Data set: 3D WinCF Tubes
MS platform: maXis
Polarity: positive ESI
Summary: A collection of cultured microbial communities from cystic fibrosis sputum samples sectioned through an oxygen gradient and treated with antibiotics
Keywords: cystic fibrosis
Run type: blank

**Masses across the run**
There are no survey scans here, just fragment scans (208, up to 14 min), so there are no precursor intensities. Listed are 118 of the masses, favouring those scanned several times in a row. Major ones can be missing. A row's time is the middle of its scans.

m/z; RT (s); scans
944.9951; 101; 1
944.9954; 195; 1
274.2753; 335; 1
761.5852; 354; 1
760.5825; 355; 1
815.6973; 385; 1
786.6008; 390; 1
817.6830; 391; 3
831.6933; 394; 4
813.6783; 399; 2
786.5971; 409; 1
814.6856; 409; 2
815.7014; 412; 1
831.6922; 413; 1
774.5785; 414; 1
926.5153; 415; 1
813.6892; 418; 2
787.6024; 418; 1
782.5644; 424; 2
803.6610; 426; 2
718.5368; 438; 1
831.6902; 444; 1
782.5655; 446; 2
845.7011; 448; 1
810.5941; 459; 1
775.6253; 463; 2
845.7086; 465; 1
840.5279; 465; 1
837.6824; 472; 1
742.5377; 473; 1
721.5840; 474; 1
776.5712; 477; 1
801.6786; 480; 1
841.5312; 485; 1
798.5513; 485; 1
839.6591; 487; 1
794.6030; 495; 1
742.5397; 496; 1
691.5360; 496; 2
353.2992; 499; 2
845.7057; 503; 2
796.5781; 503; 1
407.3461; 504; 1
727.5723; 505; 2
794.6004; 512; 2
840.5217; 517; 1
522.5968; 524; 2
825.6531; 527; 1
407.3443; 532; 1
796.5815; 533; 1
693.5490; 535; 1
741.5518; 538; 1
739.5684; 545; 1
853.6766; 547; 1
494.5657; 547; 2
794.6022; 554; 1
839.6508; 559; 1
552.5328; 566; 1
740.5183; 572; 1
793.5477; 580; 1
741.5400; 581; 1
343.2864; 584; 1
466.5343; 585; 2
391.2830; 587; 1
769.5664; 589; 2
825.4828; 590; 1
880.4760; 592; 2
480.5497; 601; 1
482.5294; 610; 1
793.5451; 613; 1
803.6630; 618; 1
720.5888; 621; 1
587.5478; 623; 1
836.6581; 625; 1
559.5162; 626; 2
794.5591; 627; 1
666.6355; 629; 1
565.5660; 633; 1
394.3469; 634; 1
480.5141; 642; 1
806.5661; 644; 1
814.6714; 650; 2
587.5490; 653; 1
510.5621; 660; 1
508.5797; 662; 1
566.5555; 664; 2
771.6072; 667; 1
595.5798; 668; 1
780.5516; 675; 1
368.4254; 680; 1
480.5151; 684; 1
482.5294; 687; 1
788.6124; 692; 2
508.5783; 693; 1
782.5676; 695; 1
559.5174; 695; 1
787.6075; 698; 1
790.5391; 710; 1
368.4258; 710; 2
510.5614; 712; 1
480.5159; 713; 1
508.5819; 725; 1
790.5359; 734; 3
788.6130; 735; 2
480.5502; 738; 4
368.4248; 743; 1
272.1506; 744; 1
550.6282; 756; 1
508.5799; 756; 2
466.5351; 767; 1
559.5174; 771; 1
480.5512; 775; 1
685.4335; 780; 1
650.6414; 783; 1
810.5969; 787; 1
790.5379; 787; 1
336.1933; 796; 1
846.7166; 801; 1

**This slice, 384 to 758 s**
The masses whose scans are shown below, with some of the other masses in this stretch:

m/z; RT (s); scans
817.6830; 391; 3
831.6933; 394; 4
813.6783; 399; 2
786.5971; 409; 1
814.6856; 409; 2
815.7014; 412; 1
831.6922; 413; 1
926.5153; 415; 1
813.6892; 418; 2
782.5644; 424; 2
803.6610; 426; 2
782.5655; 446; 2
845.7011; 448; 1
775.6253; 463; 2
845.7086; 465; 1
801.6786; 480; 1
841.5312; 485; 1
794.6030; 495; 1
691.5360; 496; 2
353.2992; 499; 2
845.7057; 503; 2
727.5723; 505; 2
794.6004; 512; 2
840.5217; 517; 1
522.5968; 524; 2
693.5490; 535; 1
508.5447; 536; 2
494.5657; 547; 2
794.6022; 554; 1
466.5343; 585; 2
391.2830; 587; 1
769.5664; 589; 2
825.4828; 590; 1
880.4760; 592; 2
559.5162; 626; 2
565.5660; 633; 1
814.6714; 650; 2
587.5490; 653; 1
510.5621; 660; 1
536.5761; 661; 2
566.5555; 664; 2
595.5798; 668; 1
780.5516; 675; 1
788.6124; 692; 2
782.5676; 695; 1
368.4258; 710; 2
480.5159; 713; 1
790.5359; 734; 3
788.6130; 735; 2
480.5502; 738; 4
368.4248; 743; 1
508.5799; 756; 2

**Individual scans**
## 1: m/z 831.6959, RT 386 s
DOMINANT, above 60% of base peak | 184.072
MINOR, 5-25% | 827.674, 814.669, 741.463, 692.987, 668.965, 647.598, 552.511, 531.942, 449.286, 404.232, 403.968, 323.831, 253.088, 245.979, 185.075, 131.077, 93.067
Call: Tentative composition C47H96N2O7P+.
Annotated peaks:
  404.232: C23H35NO3P+
  647.598: C42H79O4+
  814.669: C47H93NO7P+ loss of NH3

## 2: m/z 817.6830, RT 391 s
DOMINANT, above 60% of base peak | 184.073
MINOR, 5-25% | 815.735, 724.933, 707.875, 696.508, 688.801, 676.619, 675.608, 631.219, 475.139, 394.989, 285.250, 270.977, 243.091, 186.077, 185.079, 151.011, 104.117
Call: Tentative composition C46H94N2O7P+. This scan alone may not settle the call.

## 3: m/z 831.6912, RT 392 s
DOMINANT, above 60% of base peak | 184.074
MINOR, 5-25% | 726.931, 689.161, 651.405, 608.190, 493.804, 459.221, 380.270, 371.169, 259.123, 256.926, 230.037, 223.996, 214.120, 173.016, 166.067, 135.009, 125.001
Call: A weak lead: SM 42:0;O4, C47H97N2O8P, [M+H-H2O]+. This scan alone may not settle the call.
Annotated peaks:
  214.120: C7H21NO4P+

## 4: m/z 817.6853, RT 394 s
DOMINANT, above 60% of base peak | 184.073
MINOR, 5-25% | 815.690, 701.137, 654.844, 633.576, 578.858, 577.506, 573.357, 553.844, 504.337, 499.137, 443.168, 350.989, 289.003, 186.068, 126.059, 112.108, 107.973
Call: Tentative composition C46H94N2O7P+. This scan alone may not settle the call.

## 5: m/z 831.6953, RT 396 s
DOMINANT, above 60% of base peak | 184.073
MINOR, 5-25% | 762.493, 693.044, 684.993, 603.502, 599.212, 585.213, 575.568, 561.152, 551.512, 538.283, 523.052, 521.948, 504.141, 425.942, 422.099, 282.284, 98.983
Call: Tentative composition C47H96N2O7P+.

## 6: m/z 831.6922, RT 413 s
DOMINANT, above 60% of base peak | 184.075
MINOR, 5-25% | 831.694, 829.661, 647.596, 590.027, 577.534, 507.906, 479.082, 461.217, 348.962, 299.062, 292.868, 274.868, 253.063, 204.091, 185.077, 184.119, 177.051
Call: A weak lead: SM 42:1;O3, C47H95N2O7P, [M+H]+.

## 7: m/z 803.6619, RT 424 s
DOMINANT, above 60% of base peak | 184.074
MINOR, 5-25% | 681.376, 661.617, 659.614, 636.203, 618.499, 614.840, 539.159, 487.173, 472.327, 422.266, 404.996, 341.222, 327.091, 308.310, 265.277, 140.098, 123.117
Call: Tentative composition C45H92N2O7P+.

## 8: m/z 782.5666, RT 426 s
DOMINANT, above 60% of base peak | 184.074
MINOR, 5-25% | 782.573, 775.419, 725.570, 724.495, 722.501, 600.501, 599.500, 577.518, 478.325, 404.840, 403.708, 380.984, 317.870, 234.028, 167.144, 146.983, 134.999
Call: Probably PC 36:4, C44H80NO8P, as [M+H]+.
Annotated peaks:
  146.983: C4H4O4P+
  478.325: C24H49NO6P+
  577.518: C37H69O4+
  599.500: C39H67O4+
  724.495: C40H71NO8P+ loss of C4H10
  782.573: precursor

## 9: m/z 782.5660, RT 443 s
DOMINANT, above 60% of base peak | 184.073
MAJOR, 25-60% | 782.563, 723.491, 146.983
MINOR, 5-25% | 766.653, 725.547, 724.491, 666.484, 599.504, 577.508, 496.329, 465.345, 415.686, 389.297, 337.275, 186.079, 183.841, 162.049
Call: Tentative composition C44H81NO8P+. Likely class: Glycerophospholipids.
Annotated peaks:
  146.983: C4H4O4P+
  465.345: C28H50O3P+
  599.504: C39H67O4+
  666.484: C38H69NO6P+
  723.491: C41H72O8P+ loss of C3H9N
  724.491: C40H71NO8P+ loss of C4H10
  725.547: C42H78O7P+ loss of C2H3NO
  782.563: precursor

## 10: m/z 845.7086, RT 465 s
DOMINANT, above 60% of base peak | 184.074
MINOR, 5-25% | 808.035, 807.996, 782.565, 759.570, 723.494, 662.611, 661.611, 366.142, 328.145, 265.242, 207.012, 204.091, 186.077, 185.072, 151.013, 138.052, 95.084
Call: Probably PC O-40:2, C48H94NO7P, as [M+NH4]+.
Annotated peaks:
  95.084: C7H11+

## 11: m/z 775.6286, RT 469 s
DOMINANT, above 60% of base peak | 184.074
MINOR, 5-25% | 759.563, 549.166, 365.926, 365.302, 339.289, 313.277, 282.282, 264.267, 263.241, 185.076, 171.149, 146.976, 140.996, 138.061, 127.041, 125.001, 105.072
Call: A weak lead: SM 38:0;O4, C43H89N2O8P, [M+H-H2O]+.
Annotated peaks:
  171.149: C9H19N2O+
  264.267: C18H34N+

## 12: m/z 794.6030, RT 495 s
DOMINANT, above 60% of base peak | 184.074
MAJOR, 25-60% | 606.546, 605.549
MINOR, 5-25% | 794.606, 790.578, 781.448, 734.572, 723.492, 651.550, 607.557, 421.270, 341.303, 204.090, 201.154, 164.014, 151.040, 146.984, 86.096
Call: A weak lead: PC O-38:5, C46H84NO7P, [M+H]+.
Annotated peaks:
  86.096: C5H12N+
  146.984: C4H4O4P+
  341.303: C21H41O3+
  605.549: C39H73O4+
  606.546: C38H72NO4+
  794.606: precursor

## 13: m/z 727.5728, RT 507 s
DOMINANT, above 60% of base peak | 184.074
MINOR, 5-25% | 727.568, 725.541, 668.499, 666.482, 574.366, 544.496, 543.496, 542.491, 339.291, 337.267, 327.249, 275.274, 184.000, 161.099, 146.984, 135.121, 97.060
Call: Probably SM 36:3;O2, C41H79N2O6P, as [M+H]+.
Annotated peaks:
  146.984: C4H4O4P+
  184.000: C3H7NO6P+
  275.274: C20H35+
  542.491: C36H64NO2+
  668.499: C38H71NO6P+ loss of C3H9N
  727.568: precursor

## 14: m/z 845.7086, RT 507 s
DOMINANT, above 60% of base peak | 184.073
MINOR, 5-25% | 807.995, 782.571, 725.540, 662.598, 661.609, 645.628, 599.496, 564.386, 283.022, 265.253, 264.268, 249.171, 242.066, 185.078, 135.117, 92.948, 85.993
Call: Probably PC O-40:2, C48H94NO7P, as [M+NH4]+.
Annotated peaks:
  135.117: C10H15+
  264.268: C18H34N+
  265.253: C18H33O+

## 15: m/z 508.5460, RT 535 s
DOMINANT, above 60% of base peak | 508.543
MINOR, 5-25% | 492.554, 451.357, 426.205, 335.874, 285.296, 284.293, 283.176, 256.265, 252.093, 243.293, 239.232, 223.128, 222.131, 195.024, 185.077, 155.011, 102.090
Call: Tentative composition C34H70NO+.

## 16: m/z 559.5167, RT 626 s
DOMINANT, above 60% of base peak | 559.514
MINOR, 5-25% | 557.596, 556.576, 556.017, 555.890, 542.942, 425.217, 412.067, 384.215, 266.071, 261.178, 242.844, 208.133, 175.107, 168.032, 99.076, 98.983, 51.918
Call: Tentative composition C34H68N2NaO2+. Another ion of the same compound would help confirm this.

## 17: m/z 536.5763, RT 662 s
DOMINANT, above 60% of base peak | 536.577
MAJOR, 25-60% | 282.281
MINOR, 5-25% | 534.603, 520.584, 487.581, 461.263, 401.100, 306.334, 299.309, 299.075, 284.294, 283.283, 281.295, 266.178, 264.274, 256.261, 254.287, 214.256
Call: Tentative composition C36H74NO+.

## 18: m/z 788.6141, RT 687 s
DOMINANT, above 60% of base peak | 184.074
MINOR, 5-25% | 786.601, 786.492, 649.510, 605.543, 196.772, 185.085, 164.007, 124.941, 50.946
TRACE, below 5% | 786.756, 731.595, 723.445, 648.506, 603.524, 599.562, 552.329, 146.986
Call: Probably PC 36:1, C44H86NO8P, as [M+H]+.
Annotated peaks:
  649.510: C36H74O7P+
  731.595: C42H84O7P+ loss of C2H3NO

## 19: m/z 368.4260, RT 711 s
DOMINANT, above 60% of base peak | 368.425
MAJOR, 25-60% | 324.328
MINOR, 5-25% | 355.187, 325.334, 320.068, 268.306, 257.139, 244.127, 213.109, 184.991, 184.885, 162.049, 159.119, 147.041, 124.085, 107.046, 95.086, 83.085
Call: By mass alone: 95.086 C7H11+, 83.085 C6H11+.

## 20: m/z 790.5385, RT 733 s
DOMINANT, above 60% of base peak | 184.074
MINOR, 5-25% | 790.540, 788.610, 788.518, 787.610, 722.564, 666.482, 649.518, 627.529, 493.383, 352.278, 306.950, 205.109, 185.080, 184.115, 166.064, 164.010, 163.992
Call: Tentative composition C45H77NO8P+.
Annotated peaks:
  164.010: C4H7NO4P+
  166.064: C12H8N+
  185.080: C9H13O4+
  649.518: C43H69O4+
  666.482: C38H69NO6P+
  790.540: precursor

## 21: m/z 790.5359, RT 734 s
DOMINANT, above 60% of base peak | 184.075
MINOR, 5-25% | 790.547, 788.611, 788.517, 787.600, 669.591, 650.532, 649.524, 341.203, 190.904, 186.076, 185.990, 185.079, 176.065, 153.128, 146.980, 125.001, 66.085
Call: Tentative composition C45H77NO8P+.

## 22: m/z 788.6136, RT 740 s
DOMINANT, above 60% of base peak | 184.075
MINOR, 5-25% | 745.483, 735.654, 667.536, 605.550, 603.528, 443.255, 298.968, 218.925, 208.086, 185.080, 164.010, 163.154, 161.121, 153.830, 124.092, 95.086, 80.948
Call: Probably PC 36:1, C44H86NO8P, as [M+H]+.
Annotated peaks:
  95.086: C7H11+
  164.010: C4H7NO4P+
  603.528: C39H71O4+
  605.550: C39H73O4+

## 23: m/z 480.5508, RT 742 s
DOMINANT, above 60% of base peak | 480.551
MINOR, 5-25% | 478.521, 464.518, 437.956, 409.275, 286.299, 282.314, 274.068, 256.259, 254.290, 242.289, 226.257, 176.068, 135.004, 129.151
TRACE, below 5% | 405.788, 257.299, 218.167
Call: Tentative composition C33H70N+.

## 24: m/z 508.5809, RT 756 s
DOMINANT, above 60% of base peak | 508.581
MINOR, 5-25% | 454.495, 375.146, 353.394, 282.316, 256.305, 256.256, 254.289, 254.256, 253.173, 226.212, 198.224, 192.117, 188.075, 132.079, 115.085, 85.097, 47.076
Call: Tentative composition C35H74N+.

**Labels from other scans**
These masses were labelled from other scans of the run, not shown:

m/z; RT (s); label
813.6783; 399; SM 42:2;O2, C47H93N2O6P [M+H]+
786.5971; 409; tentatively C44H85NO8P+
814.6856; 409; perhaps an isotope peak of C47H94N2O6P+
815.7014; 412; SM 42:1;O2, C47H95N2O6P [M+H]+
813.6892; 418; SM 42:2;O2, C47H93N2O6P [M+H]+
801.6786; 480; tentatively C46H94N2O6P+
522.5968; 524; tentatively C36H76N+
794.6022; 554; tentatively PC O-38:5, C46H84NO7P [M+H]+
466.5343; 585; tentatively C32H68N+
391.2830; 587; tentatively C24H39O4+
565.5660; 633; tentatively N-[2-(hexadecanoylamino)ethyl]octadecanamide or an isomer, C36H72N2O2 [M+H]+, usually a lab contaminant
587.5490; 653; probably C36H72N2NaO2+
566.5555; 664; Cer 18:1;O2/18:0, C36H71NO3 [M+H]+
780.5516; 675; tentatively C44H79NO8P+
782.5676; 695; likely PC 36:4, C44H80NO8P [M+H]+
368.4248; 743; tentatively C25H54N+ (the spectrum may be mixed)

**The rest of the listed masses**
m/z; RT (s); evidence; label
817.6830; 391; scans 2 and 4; tentatively C46H94N2O7P+
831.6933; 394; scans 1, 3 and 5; tentatively SM 42:0;O4, C47H97N2O8P [M+H-H2O]+
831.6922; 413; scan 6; tentatively SM 42:1;O3, C47H95N2O7P [M+H]+
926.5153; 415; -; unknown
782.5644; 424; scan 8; likely PC 36:4, C44H80NO8P [M+H]+
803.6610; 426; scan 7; tentatively C45H92N2O7P+
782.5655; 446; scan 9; tentatively C44H81NO8P+
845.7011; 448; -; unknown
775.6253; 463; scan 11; tentatively SM 38:0;O4, C43H89N2O8P [M+H-H2O]+
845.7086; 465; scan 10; likely PC O-40:2, C48H94NO7P [M+NH4]+
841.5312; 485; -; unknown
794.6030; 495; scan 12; tentatively PC O-38:5, C46H84NO7P [M+H]+
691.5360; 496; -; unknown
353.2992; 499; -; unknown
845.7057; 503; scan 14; likely PC O-40:2, C48H94NO7P [M+NH4]+
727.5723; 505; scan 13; likely SM 36:3;O2, C41H79N2O6P [M+H]+
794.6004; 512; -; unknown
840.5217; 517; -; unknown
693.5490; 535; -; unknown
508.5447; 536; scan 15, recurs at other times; tentatively C34H70NO+ (perhaps background, or a peak's tail)
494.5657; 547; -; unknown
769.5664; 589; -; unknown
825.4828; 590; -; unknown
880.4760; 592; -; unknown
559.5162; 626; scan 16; tentatively C34H68N2NaO2+
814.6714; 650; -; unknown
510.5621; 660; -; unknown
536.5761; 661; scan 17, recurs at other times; tentatively C36H74NO+ (perhaps background, or a peak's tail)
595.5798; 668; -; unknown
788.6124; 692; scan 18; likely PC 36:1, C44H86NO8P [M+H]+
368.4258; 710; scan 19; unknown
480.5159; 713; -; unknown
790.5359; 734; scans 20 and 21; tentatively C45H77NO8P+
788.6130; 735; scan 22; likely PC 36:1, C44H86NO8P [M+H]+
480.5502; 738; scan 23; tentatively C33H70N+
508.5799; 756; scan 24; tentatively C35H74N+